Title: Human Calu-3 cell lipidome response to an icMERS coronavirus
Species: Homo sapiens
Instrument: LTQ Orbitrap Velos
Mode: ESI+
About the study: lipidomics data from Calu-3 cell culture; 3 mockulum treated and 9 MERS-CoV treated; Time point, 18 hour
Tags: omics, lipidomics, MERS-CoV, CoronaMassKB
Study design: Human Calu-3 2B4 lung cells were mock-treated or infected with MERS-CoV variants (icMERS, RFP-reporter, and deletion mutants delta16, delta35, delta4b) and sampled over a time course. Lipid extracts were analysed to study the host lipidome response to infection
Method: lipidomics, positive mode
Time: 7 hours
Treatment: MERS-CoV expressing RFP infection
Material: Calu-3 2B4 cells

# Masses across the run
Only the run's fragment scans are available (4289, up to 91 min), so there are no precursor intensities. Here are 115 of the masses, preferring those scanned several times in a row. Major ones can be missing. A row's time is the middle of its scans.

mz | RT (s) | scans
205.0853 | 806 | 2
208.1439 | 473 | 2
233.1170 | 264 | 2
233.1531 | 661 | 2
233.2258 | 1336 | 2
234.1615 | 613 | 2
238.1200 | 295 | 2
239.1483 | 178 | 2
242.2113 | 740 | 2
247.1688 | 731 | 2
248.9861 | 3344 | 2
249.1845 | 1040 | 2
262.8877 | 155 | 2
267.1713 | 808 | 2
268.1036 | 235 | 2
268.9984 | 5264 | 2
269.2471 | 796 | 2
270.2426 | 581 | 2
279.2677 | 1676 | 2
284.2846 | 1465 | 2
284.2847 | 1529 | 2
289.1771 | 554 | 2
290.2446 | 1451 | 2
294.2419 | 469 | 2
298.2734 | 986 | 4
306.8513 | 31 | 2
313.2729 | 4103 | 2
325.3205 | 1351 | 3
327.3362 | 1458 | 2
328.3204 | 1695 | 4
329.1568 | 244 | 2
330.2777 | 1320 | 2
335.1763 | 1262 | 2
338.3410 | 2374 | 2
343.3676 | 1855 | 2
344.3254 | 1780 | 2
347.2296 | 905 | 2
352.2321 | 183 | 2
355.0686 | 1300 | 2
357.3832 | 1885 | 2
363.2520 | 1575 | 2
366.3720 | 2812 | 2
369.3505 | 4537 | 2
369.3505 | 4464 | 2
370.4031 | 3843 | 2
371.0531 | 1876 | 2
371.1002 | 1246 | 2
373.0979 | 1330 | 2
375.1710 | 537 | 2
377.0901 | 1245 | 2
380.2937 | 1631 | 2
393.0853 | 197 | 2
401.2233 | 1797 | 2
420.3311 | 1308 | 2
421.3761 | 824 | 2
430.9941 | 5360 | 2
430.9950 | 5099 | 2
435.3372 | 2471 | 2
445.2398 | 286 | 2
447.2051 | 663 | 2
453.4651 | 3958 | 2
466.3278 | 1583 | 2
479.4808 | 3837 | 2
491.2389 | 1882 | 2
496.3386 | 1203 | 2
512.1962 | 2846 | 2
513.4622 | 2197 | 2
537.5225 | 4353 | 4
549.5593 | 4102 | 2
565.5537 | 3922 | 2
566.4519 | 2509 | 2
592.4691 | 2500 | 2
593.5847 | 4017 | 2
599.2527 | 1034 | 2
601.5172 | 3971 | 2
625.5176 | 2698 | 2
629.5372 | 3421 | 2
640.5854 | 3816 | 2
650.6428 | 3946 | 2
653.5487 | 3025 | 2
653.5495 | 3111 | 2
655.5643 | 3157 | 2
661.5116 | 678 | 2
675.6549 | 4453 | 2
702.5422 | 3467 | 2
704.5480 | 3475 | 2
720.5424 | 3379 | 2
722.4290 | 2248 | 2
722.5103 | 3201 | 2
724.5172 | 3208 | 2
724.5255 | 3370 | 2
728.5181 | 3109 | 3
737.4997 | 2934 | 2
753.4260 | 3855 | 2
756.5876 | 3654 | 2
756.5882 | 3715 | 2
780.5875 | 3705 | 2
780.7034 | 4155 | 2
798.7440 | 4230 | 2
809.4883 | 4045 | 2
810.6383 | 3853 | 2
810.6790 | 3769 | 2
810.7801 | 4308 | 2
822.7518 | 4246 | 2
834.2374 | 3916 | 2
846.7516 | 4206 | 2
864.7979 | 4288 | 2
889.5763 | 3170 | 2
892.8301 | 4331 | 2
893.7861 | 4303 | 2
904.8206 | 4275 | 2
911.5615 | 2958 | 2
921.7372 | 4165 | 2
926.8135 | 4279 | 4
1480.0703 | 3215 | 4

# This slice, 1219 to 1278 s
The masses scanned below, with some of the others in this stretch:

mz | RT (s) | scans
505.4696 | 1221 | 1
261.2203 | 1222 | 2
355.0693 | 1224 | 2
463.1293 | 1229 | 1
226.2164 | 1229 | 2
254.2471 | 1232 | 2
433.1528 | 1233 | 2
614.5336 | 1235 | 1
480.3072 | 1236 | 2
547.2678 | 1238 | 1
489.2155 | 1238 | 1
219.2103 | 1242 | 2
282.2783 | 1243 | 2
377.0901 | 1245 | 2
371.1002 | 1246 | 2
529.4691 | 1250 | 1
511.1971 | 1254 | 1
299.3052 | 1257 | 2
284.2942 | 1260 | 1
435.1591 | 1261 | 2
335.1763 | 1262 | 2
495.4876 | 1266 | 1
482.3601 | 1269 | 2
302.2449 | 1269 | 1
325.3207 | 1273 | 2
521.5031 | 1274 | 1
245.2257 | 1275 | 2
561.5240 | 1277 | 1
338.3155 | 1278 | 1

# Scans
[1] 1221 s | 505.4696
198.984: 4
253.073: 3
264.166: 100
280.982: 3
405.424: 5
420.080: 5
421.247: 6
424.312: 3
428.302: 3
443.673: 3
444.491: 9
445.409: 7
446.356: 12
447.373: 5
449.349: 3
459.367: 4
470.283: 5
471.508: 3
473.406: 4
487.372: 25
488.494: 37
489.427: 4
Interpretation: Ion formula probably C30H62N2NaO2+. This ion alone may not settle the call. Much of the strong signal is not assigned to this ion.

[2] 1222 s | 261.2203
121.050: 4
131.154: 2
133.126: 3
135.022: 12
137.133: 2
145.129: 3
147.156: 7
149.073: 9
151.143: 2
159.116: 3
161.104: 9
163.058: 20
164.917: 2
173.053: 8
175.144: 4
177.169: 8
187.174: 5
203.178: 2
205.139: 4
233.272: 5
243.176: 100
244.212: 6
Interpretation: Ion formula probably C18H29O+. A better scan would help confirm this. Much of the strong signal is not assigned to this ion.

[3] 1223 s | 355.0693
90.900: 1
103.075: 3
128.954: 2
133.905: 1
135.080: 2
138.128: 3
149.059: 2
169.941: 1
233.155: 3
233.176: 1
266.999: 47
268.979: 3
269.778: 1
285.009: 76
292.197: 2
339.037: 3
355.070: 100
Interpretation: Likely siloxane background ion.

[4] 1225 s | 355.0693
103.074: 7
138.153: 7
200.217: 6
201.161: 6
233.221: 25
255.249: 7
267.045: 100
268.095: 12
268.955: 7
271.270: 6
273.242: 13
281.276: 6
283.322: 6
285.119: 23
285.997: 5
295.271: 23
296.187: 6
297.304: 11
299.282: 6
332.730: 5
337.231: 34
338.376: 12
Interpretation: Likely siloxane background ion. A better scan would help confirm this.

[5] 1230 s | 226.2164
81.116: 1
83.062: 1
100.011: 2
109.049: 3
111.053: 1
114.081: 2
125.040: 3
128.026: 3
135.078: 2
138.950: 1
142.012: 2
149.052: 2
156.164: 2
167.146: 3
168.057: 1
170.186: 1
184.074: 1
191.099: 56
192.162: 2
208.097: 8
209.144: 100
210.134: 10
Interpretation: Composition C14H28NO+; not identified further. A better scan would help confirm this. Much of the strong signal is not assigned to this ion.

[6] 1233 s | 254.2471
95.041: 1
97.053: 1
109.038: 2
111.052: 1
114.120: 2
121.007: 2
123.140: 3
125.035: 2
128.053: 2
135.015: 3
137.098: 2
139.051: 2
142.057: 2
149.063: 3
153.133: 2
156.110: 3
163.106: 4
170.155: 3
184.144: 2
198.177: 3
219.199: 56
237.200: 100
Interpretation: Composition C16H32NO+; not identified further. A better scan would help confirm this. Much of the strong signal is not assigned to this ion.

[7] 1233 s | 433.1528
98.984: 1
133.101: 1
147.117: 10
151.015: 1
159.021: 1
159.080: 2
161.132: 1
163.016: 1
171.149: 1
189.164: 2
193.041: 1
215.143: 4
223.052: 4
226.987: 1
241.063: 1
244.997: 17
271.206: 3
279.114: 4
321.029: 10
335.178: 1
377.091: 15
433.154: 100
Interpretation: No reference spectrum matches. Tentative formulas, best first: C24H27NaO4P+ 0.14. Losses from the precursor: C4H8 to 377.091. Small ions: 161.132 C12H17+, 147.117 C11H15+.

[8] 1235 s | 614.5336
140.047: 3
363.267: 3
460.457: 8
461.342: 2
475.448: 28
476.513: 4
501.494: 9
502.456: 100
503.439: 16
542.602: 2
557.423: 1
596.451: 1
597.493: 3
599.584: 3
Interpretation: Likely inorganic or metal-containing ion. A better scan would help confirm this.

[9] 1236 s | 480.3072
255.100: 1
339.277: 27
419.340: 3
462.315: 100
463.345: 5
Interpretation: Ion formula probably C23H47NO7P+. Much of the strong signal is not assigned to this ion.

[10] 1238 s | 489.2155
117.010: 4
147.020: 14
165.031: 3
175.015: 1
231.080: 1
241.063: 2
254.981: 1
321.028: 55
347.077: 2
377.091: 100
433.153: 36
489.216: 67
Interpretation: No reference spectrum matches. Tentative formulas, best first: C23H39O7P2+ 0.32; C28H35NaO4P+ 0.09. Losses from the precursor: C4H8 to 433.153.

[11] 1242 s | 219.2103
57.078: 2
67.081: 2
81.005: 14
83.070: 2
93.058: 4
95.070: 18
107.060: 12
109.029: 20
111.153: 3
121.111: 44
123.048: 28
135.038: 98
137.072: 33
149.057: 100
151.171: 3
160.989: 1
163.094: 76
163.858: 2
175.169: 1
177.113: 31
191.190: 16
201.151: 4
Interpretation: Composition C16H27+; not identified further. A better scan would help confirm this. Much of the strong signal is not assigned to this ion.

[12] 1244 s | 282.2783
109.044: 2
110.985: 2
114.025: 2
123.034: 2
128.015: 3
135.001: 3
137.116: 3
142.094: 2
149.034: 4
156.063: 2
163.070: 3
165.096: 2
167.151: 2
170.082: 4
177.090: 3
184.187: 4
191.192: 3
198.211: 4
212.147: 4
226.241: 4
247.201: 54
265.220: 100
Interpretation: Ion formula probably C18H36NO+. Much of the strong signal is not assigned to this ion.

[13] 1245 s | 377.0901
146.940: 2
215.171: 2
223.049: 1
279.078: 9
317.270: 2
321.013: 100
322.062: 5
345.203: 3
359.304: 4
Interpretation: Likely calcium adduct ion: CaC17H21O7+. A better scan would help confirm this.

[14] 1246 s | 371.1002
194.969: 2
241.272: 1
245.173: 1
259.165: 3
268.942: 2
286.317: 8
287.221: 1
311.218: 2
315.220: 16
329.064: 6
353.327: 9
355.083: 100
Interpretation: Likely siloxane background ion. A better scan would help confirm this.

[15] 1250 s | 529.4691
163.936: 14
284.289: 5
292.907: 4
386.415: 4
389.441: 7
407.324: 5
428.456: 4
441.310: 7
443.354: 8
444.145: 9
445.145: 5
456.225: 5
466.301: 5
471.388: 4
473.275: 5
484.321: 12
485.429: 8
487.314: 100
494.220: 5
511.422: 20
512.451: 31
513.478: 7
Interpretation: Composition C32H62N2NaO2+; not identified further. This ion alone may not settle the call. Much of the strong signal is not assigned to this ion.

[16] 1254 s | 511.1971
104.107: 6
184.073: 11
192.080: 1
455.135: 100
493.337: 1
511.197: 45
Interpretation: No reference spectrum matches. No formula scored well. Losses from the precursor: C4H8 to 455.135. Small ions: 104.107 C5H14NO+.

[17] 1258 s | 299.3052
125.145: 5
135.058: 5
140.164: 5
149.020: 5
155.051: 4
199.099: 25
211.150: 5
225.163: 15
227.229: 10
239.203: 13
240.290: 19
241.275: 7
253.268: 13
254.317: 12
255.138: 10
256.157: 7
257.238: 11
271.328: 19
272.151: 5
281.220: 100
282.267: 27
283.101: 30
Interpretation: Ion formula probably C18H39N2O+. A better scan would help confirm this.

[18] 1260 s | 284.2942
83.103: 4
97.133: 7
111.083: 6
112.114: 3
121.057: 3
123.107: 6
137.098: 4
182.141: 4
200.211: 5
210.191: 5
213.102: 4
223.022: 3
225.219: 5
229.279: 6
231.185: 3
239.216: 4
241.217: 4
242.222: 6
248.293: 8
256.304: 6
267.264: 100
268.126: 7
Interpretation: Ion formula probably C18H38NO+.

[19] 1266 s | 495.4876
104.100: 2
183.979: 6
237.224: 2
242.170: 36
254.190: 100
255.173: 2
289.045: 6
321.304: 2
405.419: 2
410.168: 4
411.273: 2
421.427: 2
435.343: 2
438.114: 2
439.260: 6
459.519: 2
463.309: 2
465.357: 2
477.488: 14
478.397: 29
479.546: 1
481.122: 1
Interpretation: Ion formula probably C31H63N2O2+. A better scan would help confirm this.

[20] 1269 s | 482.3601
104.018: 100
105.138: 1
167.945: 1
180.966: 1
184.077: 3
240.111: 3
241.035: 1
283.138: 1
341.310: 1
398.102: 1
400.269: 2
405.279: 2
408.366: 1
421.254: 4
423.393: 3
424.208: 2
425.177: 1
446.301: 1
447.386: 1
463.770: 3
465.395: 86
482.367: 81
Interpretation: Composition C24H53NO6P+; not identified further. A better scan would help confirm this.

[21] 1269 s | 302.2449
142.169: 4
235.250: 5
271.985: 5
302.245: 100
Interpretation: Composition C18H33NNaO+; not identified further. This ion alone may not settle the call.

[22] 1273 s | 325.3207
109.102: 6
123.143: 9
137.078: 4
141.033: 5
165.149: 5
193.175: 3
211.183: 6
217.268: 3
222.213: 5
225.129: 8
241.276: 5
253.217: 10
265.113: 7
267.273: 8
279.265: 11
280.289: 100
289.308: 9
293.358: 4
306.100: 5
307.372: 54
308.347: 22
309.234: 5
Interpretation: Ion formula probably C20H41N2O+. A better scan would help confirm this.

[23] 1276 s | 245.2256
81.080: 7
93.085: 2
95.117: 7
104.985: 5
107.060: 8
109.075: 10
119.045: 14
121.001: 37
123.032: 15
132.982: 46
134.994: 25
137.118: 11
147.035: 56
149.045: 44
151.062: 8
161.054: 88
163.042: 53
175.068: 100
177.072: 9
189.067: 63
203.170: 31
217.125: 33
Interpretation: Ion formula probably C18H29+. This ion alone may not settle the call. Much of the strong signal is not assigned to this ion.

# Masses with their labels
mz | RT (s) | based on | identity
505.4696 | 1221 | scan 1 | tentatively C30H62N2NaO2+ (the spectrum may be mixed)
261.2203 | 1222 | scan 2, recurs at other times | tentatively C18H29O+ (the spectrum may be mixed) (perhaps background, or a peak's tail)
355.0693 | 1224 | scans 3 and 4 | probably a siloxane background ion
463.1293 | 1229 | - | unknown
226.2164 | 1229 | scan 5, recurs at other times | probably C14H28NO+ (the spectrum may be mixed) (perhaps background, or a peak's tail)
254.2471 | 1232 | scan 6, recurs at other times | probably C16H32NO+ (the spectrum may be mixed) (perhaps background, or a peak's tail)
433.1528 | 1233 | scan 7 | unknown
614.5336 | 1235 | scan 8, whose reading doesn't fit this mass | unknown
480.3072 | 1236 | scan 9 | tentatively C23H47NO7P+ (the spectrum may be mixed)
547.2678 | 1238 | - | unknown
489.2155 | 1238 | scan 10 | unknown
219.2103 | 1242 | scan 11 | probably C16H27+ (the spectrum may be mixed)
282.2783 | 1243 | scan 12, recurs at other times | tentatively C18H36NO+ (the spectrum may be mixed) (perhaps background, or a peak's tail)
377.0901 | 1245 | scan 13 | probably a calcium adduct ion
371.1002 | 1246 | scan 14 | probably a siloxane background ion
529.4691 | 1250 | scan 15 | probably C32H62N2NaO2+ (the spectrum may be mixed)
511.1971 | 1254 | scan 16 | unknown
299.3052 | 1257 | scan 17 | tentatively C18H39N2O+
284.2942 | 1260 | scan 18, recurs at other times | tentatively C18H38NO+ (perhaps background, or a peak's tail)
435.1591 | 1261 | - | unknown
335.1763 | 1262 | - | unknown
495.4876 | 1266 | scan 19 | tentatively C31H63N2O2+
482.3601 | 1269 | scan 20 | probably C24H53NO6P+
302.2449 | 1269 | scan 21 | probably C18H33NNaO+
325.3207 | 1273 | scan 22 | tentatively C20H41N2O+
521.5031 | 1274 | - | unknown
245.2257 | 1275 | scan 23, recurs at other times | tentatively C18H29+ (the spectrum may be mixed) (perhaps background, or a peak's tail)
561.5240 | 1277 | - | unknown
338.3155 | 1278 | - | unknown